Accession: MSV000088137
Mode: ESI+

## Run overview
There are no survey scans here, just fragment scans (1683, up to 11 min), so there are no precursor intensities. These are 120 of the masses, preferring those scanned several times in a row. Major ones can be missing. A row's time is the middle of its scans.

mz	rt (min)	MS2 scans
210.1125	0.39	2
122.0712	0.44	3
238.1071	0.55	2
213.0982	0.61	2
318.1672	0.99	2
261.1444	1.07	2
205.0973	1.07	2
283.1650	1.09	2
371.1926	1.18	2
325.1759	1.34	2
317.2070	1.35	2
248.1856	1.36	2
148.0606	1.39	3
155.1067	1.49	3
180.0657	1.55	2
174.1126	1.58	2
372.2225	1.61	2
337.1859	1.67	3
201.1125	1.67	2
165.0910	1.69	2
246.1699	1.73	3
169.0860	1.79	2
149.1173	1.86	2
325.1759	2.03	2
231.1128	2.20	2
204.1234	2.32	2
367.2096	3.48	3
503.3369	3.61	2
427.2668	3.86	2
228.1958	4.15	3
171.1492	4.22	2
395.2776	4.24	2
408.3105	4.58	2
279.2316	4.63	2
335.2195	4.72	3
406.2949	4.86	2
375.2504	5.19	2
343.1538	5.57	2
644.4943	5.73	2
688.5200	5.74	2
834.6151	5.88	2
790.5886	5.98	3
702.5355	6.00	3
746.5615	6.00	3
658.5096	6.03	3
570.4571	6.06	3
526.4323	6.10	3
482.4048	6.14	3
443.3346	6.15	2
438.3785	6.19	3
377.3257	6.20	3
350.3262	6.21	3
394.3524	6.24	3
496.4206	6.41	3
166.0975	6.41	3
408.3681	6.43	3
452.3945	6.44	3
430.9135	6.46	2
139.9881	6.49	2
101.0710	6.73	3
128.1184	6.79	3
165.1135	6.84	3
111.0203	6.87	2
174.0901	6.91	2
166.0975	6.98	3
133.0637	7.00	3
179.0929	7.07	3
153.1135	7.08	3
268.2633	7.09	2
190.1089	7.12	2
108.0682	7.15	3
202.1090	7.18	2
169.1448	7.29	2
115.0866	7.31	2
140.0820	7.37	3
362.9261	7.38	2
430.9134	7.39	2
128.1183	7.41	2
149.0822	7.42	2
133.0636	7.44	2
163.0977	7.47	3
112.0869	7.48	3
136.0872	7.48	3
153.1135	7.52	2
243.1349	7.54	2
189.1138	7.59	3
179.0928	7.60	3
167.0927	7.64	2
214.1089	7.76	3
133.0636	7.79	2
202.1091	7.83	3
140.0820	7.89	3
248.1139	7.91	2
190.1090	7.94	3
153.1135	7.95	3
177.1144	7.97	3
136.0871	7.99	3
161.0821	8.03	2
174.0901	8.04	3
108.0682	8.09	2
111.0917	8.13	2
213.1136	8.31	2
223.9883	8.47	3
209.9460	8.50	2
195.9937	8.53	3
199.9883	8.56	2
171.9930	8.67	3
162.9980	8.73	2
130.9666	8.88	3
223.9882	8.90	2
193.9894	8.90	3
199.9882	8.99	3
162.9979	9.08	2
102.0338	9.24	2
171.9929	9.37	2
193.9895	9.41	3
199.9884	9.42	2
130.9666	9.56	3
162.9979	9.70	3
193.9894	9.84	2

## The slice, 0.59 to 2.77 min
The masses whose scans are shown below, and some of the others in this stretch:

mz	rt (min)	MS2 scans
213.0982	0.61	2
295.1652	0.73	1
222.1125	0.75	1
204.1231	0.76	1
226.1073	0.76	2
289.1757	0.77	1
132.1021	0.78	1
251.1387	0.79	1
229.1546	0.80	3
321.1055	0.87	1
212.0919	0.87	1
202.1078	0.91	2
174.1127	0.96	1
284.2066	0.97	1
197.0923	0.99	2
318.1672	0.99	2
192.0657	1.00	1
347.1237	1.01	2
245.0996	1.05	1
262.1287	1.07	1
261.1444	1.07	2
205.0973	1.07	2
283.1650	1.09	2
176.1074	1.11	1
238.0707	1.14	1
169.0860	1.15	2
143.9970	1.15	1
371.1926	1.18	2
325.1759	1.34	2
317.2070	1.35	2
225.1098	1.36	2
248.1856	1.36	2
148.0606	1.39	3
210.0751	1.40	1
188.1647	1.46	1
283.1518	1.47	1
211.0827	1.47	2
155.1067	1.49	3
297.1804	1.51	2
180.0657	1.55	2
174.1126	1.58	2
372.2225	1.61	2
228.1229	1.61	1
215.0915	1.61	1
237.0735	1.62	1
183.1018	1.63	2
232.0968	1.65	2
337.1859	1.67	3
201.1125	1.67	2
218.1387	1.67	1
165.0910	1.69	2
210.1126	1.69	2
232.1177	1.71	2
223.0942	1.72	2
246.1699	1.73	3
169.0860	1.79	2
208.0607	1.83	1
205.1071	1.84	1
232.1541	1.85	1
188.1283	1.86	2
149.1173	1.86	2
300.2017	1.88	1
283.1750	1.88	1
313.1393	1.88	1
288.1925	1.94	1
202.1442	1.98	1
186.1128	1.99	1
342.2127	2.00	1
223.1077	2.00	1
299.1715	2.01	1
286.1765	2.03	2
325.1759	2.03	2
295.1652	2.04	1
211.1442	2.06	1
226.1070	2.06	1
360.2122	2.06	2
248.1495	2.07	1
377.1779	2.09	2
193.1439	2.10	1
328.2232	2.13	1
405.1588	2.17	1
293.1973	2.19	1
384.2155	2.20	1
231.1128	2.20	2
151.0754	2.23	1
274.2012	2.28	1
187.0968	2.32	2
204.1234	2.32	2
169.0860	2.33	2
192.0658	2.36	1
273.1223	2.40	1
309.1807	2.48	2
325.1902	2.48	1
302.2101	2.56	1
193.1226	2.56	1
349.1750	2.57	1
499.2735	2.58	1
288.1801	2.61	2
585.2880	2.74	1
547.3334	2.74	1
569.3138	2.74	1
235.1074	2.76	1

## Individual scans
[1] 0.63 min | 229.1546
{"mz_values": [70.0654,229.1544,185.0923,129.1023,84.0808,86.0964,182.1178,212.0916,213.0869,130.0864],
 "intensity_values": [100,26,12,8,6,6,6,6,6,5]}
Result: Likely formula C11H20N2O3 ([M+H]+, ion C11H21N2O3+). Confidence 0.99.
Annotated peaks: 229.1544: C11H21N2O3+ (precursor) | 185.0923: C8H13N2O3+ (C3H8 lost) | 182.1178: C10H16NO2+ (CH5NO lost) | 130.0864: C6H12NO2+ (C5H9NO lost) | 129.1023: C6H13N2O+ (C5H8O2 lost) | 86.0964: C5H12N+ (C6H9NO3 lost) | 84.0808: C5H10N+ (C6H11NO3 lost) | 70.0654: C4H8N+ (C7H13NO3 lost)

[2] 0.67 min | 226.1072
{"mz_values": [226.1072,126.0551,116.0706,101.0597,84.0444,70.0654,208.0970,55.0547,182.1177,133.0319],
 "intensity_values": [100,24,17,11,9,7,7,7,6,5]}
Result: Ion formula C11H16NO4+; adduct and structure open. Confidence 0.98.
Annotated peaks: 226.1072: C11H16NO4+ (precursor) | 208.0970: C11H14NO3+ (H2O lost) | 182.1177: C10H16NO2+ (CO2 lost) | 126.0551: C6H8NO2+ (C5H8O2 lost) | 116.0706: C5H10NO2+ (C6H6O2 lost) | 101.0597: C5H9O2+ (C6H7NO2 lost) | 84.0444: C4H6NO+ (C7H10O3 lost) | 70.0654: C4H8N+ (C7H8O4 lost) | 55.0547: C4H7+ (C7H9NO4 lost)

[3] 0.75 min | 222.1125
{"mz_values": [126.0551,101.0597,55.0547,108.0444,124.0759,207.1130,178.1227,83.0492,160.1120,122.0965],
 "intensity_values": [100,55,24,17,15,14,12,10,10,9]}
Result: Ion formula C12H16NO3+; adduct and structure open. Confidence 0.97.
Annotated peaks: 178.1227: C11H16NO+ (CO2 lost) | 160.1120: C11H14N+ (CH2O3 lost) | 126.0551: C6H8NO2+ (C6H8O lost) | 124.0759: C7H10NO+ (C5H6O2 lost) | 122.0965: C8H12N+ (C4H4O3 lost) | 108.0444: C6H6NO+ (C6H10O2 lost) | 101.0597: C5H9O2+ (C7H7NO lost) | 83.0492: C5H7O+ (C7H9NO2 lost) | 55.0547: C4H7+ (C8H9NO3 lost)

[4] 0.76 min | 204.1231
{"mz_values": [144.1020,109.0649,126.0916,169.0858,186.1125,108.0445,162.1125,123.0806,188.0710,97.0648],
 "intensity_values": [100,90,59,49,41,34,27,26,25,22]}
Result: Ion formula C9H18NO4+; adduct and structure open. Confidence 0.99.
Annotated peaks: 186.1125: C9H16NO3+ (H2O lost) | 169.0858: C9H13O3+ (H2O + NH3 lost) | 162.1125: C7H16NO3+ (C2H2O lost) | 144.1020: C7H14NO2+ (C2H4O2 lost) | 126.0916: C7H12NO+ (C2H6O3 lost) | 123.0806: C8H11O+ | 109.0649: C7H9O+ | 108.0445: C6H6NO+ | 97.0648: C6H9O+ (C3H9NO3 lost)

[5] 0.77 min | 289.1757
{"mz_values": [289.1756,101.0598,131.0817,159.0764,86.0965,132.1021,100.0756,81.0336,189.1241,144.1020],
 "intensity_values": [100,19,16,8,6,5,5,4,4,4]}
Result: Ion formula C13H25N2O5+; adduct and structure open. Confidence 0.93.
Annotated peaks: 289.1756: C13H25N2O5+ (precursor) | 189.1241: C8H17N2O3+ (C5H8O2 lost) | 159.0764: C6H11N2O3+ (C7H14O2 lost) | 144.1020: C7H14NO2+ (C6H11NO3 lost) | 132.1021: C6H14NO2+ (C7H11NO3 lost) | 131.0817: C5H11N2O2+ (C8H14O3 lost) | 101.0598: C5H9O2+ (C8H16N2O3 lost) | 100.0756: C5H10NO+ (C8H15NO4 lost) | 86.0965: C5H12N+ | 81.0336: C5H5O+

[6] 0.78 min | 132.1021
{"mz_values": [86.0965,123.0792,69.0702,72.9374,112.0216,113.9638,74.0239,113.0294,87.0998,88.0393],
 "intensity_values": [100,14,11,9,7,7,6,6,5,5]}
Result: Likely formula C6H13NO2 ([M+H]+, ion C6H14NO2+). Confidence 0.97. Class: Carboxylic acids and derivatives.
Annotated peaks: 88.0393: C3H6NO2+ (C3H8 lost) | 86.0965: C5H12N+ (CH2O2 lost) | 74.0239: C2H4NO2+ (C4H10 lost) | 69.0702: C5H9+ (CH5NO2 lost)
Candidates for C6H13NO2 [M+H]+, with the chance of each: 0.30 Leucine, CC(C)CC(N)C(=O)O | 0.08 Isoleucine, CCC(C)C(N)C(=O)O | 0.62 not listed

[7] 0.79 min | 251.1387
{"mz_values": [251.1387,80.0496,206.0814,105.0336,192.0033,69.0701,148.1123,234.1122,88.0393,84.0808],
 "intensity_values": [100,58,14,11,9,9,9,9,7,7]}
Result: Ion formula C13H19N2O3+; adduct and structure open. Confidence 0.93.
Annotated peaks: 251.1387: C13H19N2O3+ (precursor) | 234.1122: C13H16NO3+ (NH3 lost) | 206.0814: C11H12NO3+ (C2H7N lost) | 148.1123: C10H14N+ (C3H5NO3 lost) | 105.0336: C7H5O+ (C6H14N2O2 lost) | 88.0393: C3H6NO2+ (C10H13NO lost) | 84.0808: C5H10N+ (C8H9NO3 lost) | 80.0496: C5H6N+ (C8H13NO3 lost) | 69.0701: C5H9+ (C8H10N2O3 lost)

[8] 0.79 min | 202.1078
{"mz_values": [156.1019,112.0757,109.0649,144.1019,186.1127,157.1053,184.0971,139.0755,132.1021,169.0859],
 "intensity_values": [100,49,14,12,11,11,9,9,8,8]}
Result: Ion formula C9H16NO4+; adduct and structure open. Confidence 0.99. Class: Carboxylic acids and derivatives.
Annotated peaks: 184.0971: C9H14NO3+ (H2O lost) | 156.1019: C8H14NO2+ (CH2O2 lost) | 144.1019: C7H14NO2+ (C2H2O2 lost) | 139.0755: C8H11O2+ (CH5NO2 lost) | 132.1021: C6H14NO2+ (C3H2O2 lost) | 112.0757: C6H10NO+ (C3H6O3 lost) | 109.0649: C7H9O+ (C2H7NO3 lost)

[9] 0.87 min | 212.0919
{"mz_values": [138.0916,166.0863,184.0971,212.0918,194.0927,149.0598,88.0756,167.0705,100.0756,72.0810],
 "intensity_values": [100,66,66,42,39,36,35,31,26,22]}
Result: Likely formula C10H13NO4 ([M+H]+, ion C10H14NO4+). This scan alone may not settle the call. Confidence 0.80.
Annotated peaks: 212.0918: C10H14NO4+ (precursor) | 184.0971: C9H14NO3+ (CO lost) | 167.0705: C9H11O3+ (CH3NO lost) | 166.0863: C9H12NO2+ (CH2O2 lost) | 149.0598: C9H9O2+ (CH5NO2 lost) | 138.0916: C8H12NO+ (C2H2O3 lost) | 100.0756: C5H10NO+ (C5H4O3 lost) | 88.0756: C4H10NO+ (C6H4O3 lost) | 72.0810: C4H10N+ (C6H4O4 lost)
Candidates for C10H13NO4 [M+H]+, with the chance of each: 0.15 methyldopa, CC(N)(Cc1ccc(O)c(O)c1)C(=O)O | 0.85 not listed

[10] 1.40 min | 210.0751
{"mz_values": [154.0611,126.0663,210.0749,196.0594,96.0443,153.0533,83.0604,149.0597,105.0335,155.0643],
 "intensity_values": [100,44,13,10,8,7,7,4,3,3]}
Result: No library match. No confident formula. Low-mass fragments fit 154.0611 C6H8N3O2+, 96.0443 C5H6NO+.

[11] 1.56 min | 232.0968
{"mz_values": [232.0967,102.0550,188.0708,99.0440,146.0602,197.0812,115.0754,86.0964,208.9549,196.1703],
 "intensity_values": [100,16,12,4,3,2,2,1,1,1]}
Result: Best ion formula, uncertain: C13H14NO3+. Confidence 0.51.
Annotated peaks: 232.0967: C13H14NO3+ (precursor) | 188.0708: C11H10NO2+ (C2H4O lost) | 146.0602: C9H8NO+ (C4H6O2 lost) | 102.0550: C4H8NO2+ (C9H6O lost) | 99.0440: C5H7O2+ (C8H7NO lost)

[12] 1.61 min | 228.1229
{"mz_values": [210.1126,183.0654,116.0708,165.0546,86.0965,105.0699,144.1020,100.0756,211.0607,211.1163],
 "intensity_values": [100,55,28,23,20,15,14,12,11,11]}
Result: Likely formula C11H17NO4 ([M+H]+, ion C11H18NO4+). Confidence 0.86.
Annotated peaks: 210.1126: C11H16NO3+ (H2O lost) | 183.0654: C9H11O4+ (C2H7N lost) | 165.0546: C9H9O3+ | 144.1020: C7H14NO2+ (C4H4O2 lost) | 116.0708: C5H10NO2+ (C6H8O2 lost) | 105.0699: C8H9+ (C3H9NO4 lost) | 100.0756: C5H10NO+ (C6H8O3 lost) | 86.0965: C5H12N+ (C6H6O4 lost)

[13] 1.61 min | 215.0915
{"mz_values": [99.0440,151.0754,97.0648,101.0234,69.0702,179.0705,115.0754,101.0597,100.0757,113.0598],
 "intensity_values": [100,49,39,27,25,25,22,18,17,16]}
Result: Ion formula C10H15O5+; adduct and structure open. Confidence 0.99.
Annotated peaks: 179.0705: C10H11O3+ (2 H2O lost) | 151.0754: C9H11O2+ (CH2O2 + H2O lost) | 115.0754: C6H11O2+ (C4H4O3 lost) | 113.0598: C6H9O2+ (C4H6O3 lost) | 101.0597: C5H9O2+ (C5H6O3 lost) | 101.0234: C4H5O3+ (C6H10O2 lost) | 99.0440: C5H7O2+ (C5H8O3 lost) | 97.0648: C6H9O+ (C4H6O4 lost) | 69.0702: C5H9+ (C5H6O5 lost)

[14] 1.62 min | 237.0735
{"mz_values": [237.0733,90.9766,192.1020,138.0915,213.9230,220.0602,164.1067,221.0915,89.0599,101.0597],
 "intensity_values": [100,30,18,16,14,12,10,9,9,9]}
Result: Best ion formula, uncertain: C10H14NaO5+. This ion alone may not settle the call.

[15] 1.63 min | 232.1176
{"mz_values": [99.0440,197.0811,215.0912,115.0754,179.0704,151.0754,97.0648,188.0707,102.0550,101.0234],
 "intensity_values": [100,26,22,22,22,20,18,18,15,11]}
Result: Likely formula C10H14O5 ([M+NH4]+, ion C10H18NO5+). Confidence 0.97.
Annotated peaks: 215.0912: C10H15O5+ (NH3 lost) | 197.0811: C10H13O4+ (H2O + NH3 lost) | 179.0704: C10H11O3+ (2 H2O + NH3 lost) | 151.0754: C9H11O2+ | 115.0754: C6H11O2+ (C4H7NO3 lost) | 101.0234: C4H5O3+ (C6H13NO2 lost) | 99.0440: C5H7O2+ (C5H11NO3 lost) | 97.0648: C6H9O+ (C4H9NO4 lost)
Candidates for C10H14O5 [M+NH4]+, with the chance of each: 0.21 5-(2-methyl-5-oxooxolan-2-yl)-4-oxopentanoic acid, CC1(CC(=O)CCC(=O)O)CCC(=O)O1 | 0.12 O=C1CCC(=O)OC2(O)CCCCC2O1 | 0.05 CC1OC(=O)CCC(=O)CC(O)C2OC12 | 0.04 CC(=O)CCC(=O)CC(=O)CCC(=O)O (in silico) | 0.03 CC12CCCC(CCC(=O)O)(O1)C(=O)O2 | 0.55 not listed

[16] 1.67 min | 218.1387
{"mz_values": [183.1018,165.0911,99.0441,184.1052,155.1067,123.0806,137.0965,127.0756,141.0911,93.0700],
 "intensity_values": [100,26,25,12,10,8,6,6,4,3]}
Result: Likely formula C10H16O4 ([M+NH4]+, ion C10H20NO4+). Confidence 0.99.
Annotated peaks: 183.1018: C10H15O3+ (H2O + NH3 lost) | 165.0911: C10H13O2+ (2 H2O + NH3 lost) | 155.1067: C9H15O2+ (CH5NO2 lost) | 137.0965: C9H13O+ | 127.0756: C7H11O2+ (C3H9NO2 lost) | 123.0806: C8H11O+ | 99.0441: C5H7O2+ (C5H13NO2 lost)
Candidates for C10H16O4 [M+NH4]+, with the chance of each: 0.18 6,9-dioxo-decanoic acid, CC(=O)CCC(=O)CCCCC(=O)O | 0.82 not listed

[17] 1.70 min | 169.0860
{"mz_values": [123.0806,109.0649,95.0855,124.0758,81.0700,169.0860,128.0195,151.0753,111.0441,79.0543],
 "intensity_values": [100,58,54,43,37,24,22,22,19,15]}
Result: Likely formula C9H12O3 ([M+H]+, ion C9H13O3+). Confidence 0.87.
Annotated peaks: 169.0860: C9H13O3+ (precursor) | 151.0753: C9H11O2+ (H2O lost) | 123.0806: C8H11O+ (CH2O2 lost) | 111.0441: C6H7O2+ (C3H6O lost) | 109.0649: C7H9O+ (C2H4O2 lost) | 95.0855: C7H11+ (C2H2O3 lost) | 81.0700: C6H9+ (C3H4O3 lost) | 79.0543: C6H7+ (C3H6O3 lost)

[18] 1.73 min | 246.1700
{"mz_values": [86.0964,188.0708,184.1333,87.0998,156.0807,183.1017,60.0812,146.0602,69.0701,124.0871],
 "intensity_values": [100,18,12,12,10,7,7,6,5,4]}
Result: Ion formula C12H24NO4+; adduct and structure open. Confidence 0.99.
Annotated peaks: 184.1333: C10H18NO2+ (C2H6O2 lost) | 183.1017: C10H15O3+ | 86.0964: C5H12N+ (C7H12O4 lost) | 69.0701: C5H9+ (C7H15NO4 lost) | 60.0812: C3H10N+ (C9H14O4 lost)

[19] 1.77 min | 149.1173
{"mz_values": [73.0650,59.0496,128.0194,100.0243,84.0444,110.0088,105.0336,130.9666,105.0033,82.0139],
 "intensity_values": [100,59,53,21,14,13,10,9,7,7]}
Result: Likely formula C7H16O3 ([M+H]+, ion C7H17O3+). Confidence 0.98.
Annotated peaks: 73.0650: C4H9O+ (C3H8O2 lost) | 59.0496: C3H7O+ (C4H10O2 lost)

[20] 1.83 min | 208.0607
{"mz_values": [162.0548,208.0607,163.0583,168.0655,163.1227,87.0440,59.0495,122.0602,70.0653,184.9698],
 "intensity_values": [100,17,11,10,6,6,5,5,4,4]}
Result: Ion formula C10H10NO4+; adduct and structure open. Confidence 0.99.
Annotated peaks: 208.0607: C10H10NO4+ (precursor) | 162.0548: C9H8NO2+ (CH2O2 lost) | 122.0602: C7H8NO+ (C3H2O3 lost) | 87.0440: C4H7O2+ (C6H3NO2 lost)

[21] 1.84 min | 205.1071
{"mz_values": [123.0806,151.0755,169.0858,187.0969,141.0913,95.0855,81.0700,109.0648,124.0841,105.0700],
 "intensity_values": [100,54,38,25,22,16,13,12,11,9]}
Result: Likely formula C9H16O5 ([M+H]+, ion C9H17O5+). Confidence 0.96.
Annotated peaks: 187.0969: C9H15O4+ (H2O lost) | 169.0858: C9H13O3+ (2 H2O lost) | 151.0755: C9H11O2+ (3 H2O lost) | 141.0913: C8H13O2+ (CH2O2 + H2O lost) | 123.0806: C8H11O+ | 109.0648: C7H9O+ | 105.0700: C8H9+ | 95.0855: C7H11+ (C2H6O5 lost) | 81.0700: C6H9+ (C3H8O5 lost)

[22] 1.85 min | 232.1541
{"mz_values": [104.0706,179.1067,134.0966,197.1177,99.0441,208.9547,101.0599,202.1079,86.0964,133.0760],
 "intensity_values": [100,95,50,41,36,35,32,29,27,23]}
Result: Ion formula C11H22NO4+; adduct and structure open. Confidence 0.97.
Annotated peaks: 202.1079: C9H16NO4+ (C2H6 lost) | 197.1177: C11H17O3+ (H2O + NH3 lost) | 179.1067: C11H15O2+ (2 H2O + NH3 lost) | 101.0599: C5H9O2+ (C6H13NO2 lost) | 99.0441: C5H7O2+ (C6H15NO2 lost)

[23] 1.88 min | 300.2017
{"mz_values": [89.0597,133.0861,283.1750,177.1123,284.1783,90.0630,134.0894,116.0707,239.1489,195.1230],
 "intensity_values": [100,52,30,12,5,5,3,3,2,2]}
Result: C12H26O7, seen as [M+NH4]+; assigned to Hexaethylene glycol, OCCOCCOCCOCCOCCOCCO. Confidence 0.94.
Annotated peaks: 283.1750: C12H27O7+ (NH3 lost) | 133.0861: C6H13O3+ (*CCOCCOCCO) | 89.0597: C4H9O2+ (*CCOCCO)
Candidates for C12H26O7 [M+NH4]+, with the chance of each: 0.94 Hexaethylene glycol, OCCOCCOCCOCCOCCOCCO | 0.06 not listed

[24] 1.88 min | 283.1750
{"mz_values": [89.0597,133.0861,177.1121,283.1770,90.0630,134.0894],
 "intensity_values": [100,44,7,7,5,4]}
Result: Appears at about the same time as scan 23, and the two masses fit one molecule, C12H26O7, as [M+NH4]+ there and [M+H]+ here. Hexaethylene glycol, C12H26O7, [M+H]+, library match (level 2). SMILES OCCOCCOCCOCCOCCOCCO.
Annotated peaks: 283.1770: C12H27O7+ (precursor) | 177.1121: C8H17O4+ (*CCOCCOCCOCCO) | 133.0861: C6H13O3+ (*CCOCCOCCO) | 89.0597: C4H9O2+ (*CCOCCO)

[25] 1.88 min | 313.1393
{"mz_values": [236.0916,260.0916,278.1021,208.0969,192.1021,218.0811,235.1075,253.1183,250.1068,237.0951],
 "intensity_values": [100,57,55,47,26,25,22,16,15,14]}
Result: Likely formula C14H20N2O6 ([M+H]+, ion C14H21N2O6+). Confidence 0.84.
Annotated peaks: 278.1021: C14H16NO5+ (H2O + NH3 lost) | 260.0916: C14H14NO4+ (2 H2O + NH3 lost) | 253.1183: C12H17N2O4+ (C2H4O2 lost) | 250.1068: C13H16NO4+ (CH5NO2 lost) | 236.0916: C12H14NO4+ (C2H7NO2 lost) | 235.1075: C12H15N2O3+ (C2H6O3 lost) | 218.0811: C12H12NO3+ | 208.0969: C11H14NO3+ (C3H7NO3 lost) | 192.1021: C11H14NO2+ (C3H7NO4 lost)

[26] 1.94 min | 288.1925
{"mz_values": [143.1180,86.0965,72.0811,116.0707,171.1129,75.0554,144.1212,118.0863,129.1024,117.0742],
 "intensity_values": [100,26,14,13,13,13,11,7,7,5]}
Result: Likely formula C13H25N3O4 ([M+H]+, ion C13H26N3O4+). Confidence 0.96.
Annotated peaks: 171.1129: C8H15N2O2+ (C5H11NO2 lost) | 143.1180: C7H15N2O+ (C6H11NO3 lost) | 129.1024: C6H13N2O+ (C7H13NO3 lost) | 118.0863: C5H12NO2+ (C8H14N2O2 lost) | 116.0707: C5H10NO2+ (C8H16N2O2 lost) | 86.0965: C5H12N+ | 75.0554: C2H7N2O+ | 72.0811: C4H10N+
Candidates for C13H25N3O4 [M+H]+, with the chance of each: 0.23 Gly-Ile-Val, CCC(C)C(NC(=O)CN)C(=O)NC(C(=O)O)C(C)C | 0.07 Gly-Leu-Val, CC(C)CC(NC(=O)CN)C(=O)NC(C(=O)O)C(C)C | 0.70 not listed

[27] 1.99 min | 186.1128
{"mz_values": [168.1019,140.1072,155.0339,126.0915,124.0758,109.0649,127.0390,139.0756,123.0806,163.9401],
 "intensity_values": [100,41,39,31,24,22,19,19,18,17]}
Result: Ion formula C9H16NO3+; adduct and structure open. Confidence 0.99.
Annotated peaks: 168.1019: C9H14NO2+ (H2O lost) | 140.1072: C8H14NO+ (CH2O2 lost) | 139.0756: C8H11O2+ (CH5NO lost) | 127.0390: C6H7O3+ (C3H9N lost) | 126.0915: C7H12NO+ (C2H4O2 lost) | 124.0758: C7H10NO+ (C2H6O2 lost) | 123.0806: C8H11O+ (CH5NO2 lost) | 109.0649: C7H9O+ (C2H7NO2 lost)

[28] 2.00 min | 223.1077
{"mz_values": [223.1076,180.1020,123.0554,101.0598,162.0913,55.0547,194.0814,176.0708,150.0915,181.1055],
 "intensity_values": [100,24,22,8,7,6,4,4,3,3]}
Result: Ion formula C11H15N2O3+; adduct and structure open. Confidence 0.95.
Annotated peaks: 223.1076: C11H15N2O3+ (precursor) | 194.0814: C10H12NO3+ (CH3N lost) | 180.1020: C10H14NO2+ (HNCO lost) | 176.0708: C10H10NO2+ (CH5NO lost) | 162.0913: C10H12NO+ (CH3NO2 lost) | 150.0915: C9H12NO+ (C2H3NO2 lost) | 123.0554: C6H7N2O+ (C5H8O2 lost) | 101.0598: C5H9O2+ (C6H6N2O lost) | 55.0547: C4H7+ (C7H8N2O3 lost)

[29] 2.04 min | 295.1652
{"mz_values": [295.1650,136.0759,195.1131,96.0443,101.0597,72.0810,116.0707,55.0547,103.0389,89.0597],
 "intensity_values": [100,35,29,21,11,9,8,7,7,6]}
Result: Ion formula C15H23N2O4+; adduct and structure open. Confidence 0.98.
Annotated peaks: 295.1650: C15H23N2O4+ (precursor) | 195.1131: C10H15N2O2+ (C5H8O2 lost) | 136.0759: C8H10NO+ (C7H13NO3 lost) | 116.0707: C5H10NO2+ (C10H13NO2 lost) | 103.0389: C4H7O3+ (C11H16N2O lost) | 101.0597: C5H9O2+ (C10H14N2O2 lost) | 96.0443: C5H6NO+ (C10H17NO3 lost) | 72.0810: C4H10N+ | 55.0547: C4H7+
Candidates for C15H22N2O4 [M+H]+, with the chance of each: 0.08 CC(C)C(NC(=O)CCCCn1ccccc1=O)C(=O)O | 0.04 H-Tyr-Ile-OH, CCC(C)C(NC(=O)C(N)Cc1ccc(O)cc1)C(=O)O | 0.88 not listed

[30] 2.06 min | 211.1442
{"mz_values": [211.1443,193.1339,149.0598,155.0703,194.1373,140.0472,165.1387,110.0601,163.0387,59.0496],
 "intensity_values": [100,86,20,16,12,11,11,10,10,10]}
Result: Ion formula C11H19N2O2+; adduct and structure open. Confidence 0.96.
Annotated peaks: 211.1443: C11H19N2O2+ (precursor) | 193.1339: C11H17N2O+ (H2O lost) | 165.1387: C10H17N2+ (CH2O2 lost) | 110.0601: C6H8NO+ (C5H11NO lost) | 59.0496: C3H7O+ (C8H12N2O lost)

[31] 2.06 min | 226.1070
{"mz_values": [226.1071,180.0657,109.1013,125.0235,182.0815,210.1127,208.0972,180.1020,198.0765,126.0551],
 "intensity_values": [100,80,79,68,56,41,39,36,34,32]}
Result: Ion formula C11H16NO4+; adduct and structure open. Confidence 1.00.
Annotated peaks: 226.1071: C11H16NO4+ (precursor) | 208.0972: C11H14NO3+ (H2O lost) | 198.0765: C9H12NO4+ (C2H4 lost) | 182.0815: C9H12NO3+ (C2H4O lost) | 180.1020: C10H14NO2+ (CH2O2 lost) | 180.0657: C9H10NO3+ (C2H6O lost) | 126.0551: C6H8NO2+ (C5H8O2 lost) | 125.0235: C6H5O3+ (C5H11NO lost) | 109.1013: C8H13+ (C3H3NO4 lost)

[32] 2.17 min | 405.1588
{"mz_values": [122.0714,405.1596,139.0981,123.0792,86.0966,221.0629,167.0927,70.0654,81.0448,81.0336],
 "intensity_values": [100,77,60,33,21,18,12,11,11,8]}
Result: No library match. Tentative formulas, best first: C19H25N4O4S+, score 0.73. If right, neutral C19H24N4O4S, [M+H]+. Under C19H25N4O4S+: fragments: 221.0629 C12H13O2S+, 167.0927 C7H11N4O+, 139.0981 C6H11N4+, 122.0714 C6H8N3+, 86.0966 C5H12N+, 81.0448 C4H5N2+, 81.0336 C5H5O+, 70.0654 C4H8N+.

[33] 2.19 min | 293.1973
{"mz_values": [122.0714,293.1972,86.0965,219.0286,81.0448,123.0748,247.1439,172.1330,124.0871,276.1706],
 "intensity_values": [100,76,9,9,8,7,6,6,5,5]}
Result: Best ion formula, uncertain: C15H25N4O2+. Confidence 0.53.
Annotated peaks: 293.1972: C15H25N4O2+ (precursor) | 276.1706: C15H22N3O2+ (NH3 lost) | 247.1439: C14H19N2O2+ (CH6N2 lost) | 172.1330: C9H18NO2+ (C6H7N3 lost) | 124.0871: C6H10N3+ (C9H15NO2 lost) | 122.0714: C6H8N3+ (C9H17NO2 lost) | 86.0965: C5H12N+ | 81.0448: C4H5N2+

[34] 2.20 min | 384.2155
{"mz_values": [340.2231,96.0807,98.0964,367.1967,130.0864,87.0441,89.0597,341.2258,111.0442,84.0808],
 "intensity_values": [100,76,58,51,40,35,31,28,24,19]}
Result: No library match. No confident formula. Low-mass fragments fit 130.0864 C6H12NO2+, 111.0442 C6H7O2+, 98.0964 C6H12N+, 96.0807 C6H10N+, 89.0597 C4H9O2+, 87.0441 C4H7O2+, 84.0808 C5H10N+.

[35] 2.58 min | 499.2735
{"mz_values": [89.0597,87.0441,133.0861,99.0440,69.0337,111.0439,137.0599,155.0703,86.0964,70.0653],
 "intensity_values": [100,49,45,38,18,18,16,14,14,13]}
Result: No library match. No confident formula. Low-mass fragments fit 155.0703 C8H11O3+, 137.0599 C8H9O2+, 133.0861 C6H13O3+, 111.0439 C6H7O2+, 99.0440 C5H7O2+, 89.0597 C4H9O2+, 87.0441 C4H7O2+, 86.0964 C5H12N+, 70.0653 C4H8N+, 69.0337 C4H5O+.

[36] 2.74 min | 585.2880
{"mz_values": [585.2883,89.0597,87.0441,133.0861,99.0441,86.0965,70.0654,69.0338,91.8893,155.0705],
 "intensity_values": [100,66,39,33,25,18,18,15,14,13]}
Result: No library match. No confident formula. Low-mass fragments fit 155.0705 C8H11O3+, 133.0861 C6H13O3+, 99.0441 C5H7O2+, 89.0597 C4H9O2+, 87.0441 C4H7O2+, 86.0965 C5H12N+, 70.0654 C4H8N+, 69.0338 C4H5O+.

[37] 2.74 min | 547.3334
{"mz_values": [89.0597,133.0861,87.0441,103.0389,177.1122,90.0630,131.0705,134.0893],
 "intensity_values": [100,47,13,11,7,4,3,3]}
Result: [M+H]+ of C24H50O13, probably dodecaethylene glycol, OCCOCCOCCOCCOCCOCCOCCOCCOCCOCCOCCOCCO. Confidence 0.84. Class: Organooxygen compounds.
Annotated peaks: 177.1122: C8H17O4+ (*CCOCCOCCOCCO) | 133.0861: C6H13O3+ (*CCOCCOCCO) | 103.0389: C4H7O3+ | 89.0597: C4H9O2+ (*CCOCCO) | 87.0441: C4H7O2+
Candidates for C24H50O13 [M+H]+, with the chance of each: 0.84 dodecaethylene glycol, OCCOCCOCCOCCOCCOCCOCCOCCOCCOCCOCCOCCO | 0.16 not listed

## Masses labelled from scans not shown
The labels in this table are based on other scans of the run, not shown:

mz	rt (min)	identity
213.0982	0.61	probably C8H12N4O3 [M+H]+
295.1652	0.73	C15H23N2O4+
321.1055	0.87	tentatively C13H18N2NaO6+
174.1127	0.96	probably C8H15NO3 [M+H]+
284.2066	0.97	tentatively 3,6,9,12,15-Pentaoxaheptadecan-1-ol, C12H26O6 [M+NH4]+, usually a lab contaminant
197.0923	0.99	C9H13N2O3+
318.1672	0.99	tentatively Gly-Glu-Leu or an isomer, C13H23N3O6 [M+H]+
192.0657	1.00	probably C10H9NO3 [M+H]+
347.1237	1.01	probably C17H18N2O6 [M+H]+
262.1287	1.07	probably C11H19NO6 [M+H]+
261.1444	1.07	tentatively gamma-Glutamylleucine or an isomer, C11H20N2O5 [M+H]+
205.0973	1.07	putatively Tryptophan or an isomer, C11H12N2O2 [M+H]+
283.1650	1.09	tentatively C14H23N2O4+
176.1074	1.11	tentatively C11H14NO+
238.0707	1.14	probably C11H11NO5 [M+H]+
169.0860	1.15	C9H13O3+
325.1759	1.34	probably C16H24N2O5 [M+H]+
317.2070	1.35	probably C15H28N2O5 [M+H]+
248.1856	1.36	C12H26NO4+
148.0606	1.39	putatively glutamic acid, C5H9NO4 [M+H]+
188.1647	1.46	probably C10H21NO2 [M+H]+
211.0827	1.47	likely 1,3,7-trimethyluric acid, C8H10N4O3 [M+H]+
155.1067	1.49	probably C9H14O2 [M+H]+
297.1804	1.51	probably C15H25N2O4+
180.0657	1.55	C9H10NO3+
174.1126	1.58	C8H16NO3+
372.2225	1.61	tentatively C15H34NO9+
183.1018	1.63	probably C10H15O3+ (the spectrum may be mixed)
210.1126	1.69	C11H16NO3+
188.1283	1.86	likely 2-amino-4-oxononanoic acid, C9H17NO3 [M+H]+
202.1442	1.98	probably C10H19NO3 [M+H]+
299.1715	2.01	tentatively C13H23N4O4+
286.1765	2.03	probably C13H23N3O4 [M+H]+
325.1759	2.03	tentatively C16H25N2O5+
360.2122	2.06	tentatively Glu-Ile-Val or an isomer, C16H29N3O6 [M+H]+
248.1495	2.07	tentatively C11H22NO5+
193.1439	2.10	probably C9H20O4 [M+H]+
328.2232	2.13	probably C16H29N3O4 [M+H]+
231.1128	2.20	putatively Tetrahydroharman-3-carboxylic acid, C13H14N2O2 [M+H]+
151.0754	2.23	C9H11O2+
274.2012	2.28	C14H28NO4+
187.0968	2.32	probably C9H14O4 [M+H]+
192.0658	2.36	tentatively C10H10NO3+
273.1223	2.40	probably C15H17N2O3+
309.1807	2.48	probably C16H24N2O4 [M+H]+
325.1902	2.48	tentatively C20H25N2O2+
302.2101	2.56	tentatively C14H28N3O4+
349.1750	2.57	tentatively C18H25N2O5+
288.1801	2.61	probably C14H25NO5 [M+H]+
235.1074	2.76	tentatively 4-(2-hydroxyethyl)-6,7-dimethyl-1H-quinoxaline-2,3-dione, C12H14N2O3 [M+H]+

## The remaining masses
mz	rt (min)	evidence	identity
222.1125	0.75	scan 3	C12H16NO3+
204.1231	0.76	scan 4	C9H18NO4+
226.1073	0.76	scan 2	C11H16NO4+
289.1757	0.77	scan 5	C13H25N2O5+
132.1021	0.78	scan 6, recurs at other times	probably C6H13NO2 [M+H]+ (perhaps background, or a peak's tail)
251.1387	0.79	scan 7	C13H19N2O3+
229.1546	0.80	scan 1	probably C11H20N2O3 [M+H]+
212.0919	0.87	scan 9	probably C10H13NO4 [M+H]+
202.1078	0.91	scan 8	C9H16NO4+
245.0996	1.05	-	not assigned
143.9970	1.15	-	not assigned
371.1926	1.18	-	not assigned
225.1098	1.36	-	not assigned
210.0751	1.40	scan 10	not assigned
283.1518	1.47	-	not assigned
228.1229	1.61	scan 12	probably C11H17NO4 [M+H]+
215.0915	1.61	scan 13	C10H15O5+
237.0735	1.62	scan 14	tentatively C10H14NaO5+
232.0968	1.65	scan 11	tentatively C13H14NO3+
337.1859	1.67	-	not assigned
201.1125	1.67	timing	probably [M+H]+ of the molecule that gives 218.1387 (C10H16O4)
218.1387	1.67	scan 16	probably C10H16O4 [M+NH4]+
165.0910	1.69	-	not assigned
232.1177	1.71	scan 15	probably C10H14O5 [M+NH4]+
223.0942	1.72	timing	probably [M+Na]+ of the molecule that gives 218.1387 (C10H16O4)
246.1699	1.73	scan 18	C12H24NO4+
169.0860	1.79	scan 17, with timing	probably [M+H-2H2O]+ of the molecule that gives 205.1071 (C9H16O5)
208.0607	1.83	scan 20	C10H10NO4+
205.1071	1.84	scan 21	probably C9H16O5 [M+H]+
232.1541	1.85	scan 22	C11H22NO4+
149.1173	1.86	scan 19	probably C7H16O3 [M+H]+
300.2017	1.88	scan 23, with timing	probably [M+NH4]+ of the molecule that gives 283.1750 (putatively Hexaethylene glycol), usually a lab contaminant
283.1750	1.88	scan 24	putatively Hexaethylene glycol, C12H26O7 [M+H]+, usually a lab contaminant
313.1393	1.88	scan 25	probably C14H20N2O6 [M+H]+
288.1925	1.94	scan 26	probably C13H25N3O4 [M+H]+
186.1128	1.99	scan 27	C9H16NO3+
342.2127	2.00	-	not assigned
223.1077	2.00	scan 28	C11H15N2O3+
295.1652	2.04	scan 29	C15H23N2O4+
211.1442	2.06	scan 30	C11H19N2O2+
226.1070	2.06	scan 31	C11H16NO4+
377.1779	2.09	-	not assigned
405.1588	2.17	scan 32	not assigned
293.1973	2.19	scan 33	tentatively C15H25N4O2+
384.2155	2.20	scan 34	not assigned
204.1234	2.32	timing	probably [M+NH4]+ of the molecule that gives 187.0968 (C9H14O4)
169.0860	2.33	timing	probably [M+H-H2O]+ of the molecule that gives 187.0968 (C9H14O4)
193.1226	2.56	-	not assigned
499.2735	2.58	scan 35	not assigned
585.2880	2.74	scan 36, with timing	probably [M+K]+ of the molecule that gives 547.3334 (likely dodecaethylene glycol), usually a lab contaminant
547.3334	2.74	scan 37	likely dodecaethylene glycol, C24H50O13 [M+H]+, usually a lab contaminant
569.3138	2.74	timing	probably [M+Na]+ of the molecule that gives 547.3334 (likely dodecaethylene glycol), usually a lab contaminant

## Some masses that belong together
- At 1.67 min, 3 masses probably come from one molecule, C10H16O4: 218.1387 [M+NH4]+, 201.1125 [M+H]+ and 223.0942 [M+Na]+.
- At 1.84 min, 2 masses probably come from one molecule, C9H16O5: 205.1071 [M+H]+ and 169.0860 [M+H-2H2O]+.
- At 1.88 min, 2 masses probably come from one molecule, putatively Hexaethylene glycol (C12H26O7), usually a lab contaminant: 283.1750 [M+H]+ and 300.2017 [M+NH4]+.
- At 2.32 min, 3 masses probably come from one molecule, C9H14O4: 187.0968 [M+H]+, 204.1234 [M+NH4]+ and 169.0860 [M+H-H2O]+.
- At 2.74 min, 3 masses probably come from one molecule, likely dodecaethylene glycol (C24H50O13), usually a lab contaminant: 547.3334 [M+H]+, 569.3138 [M+Na]+ and 585.2880 [M+K]+.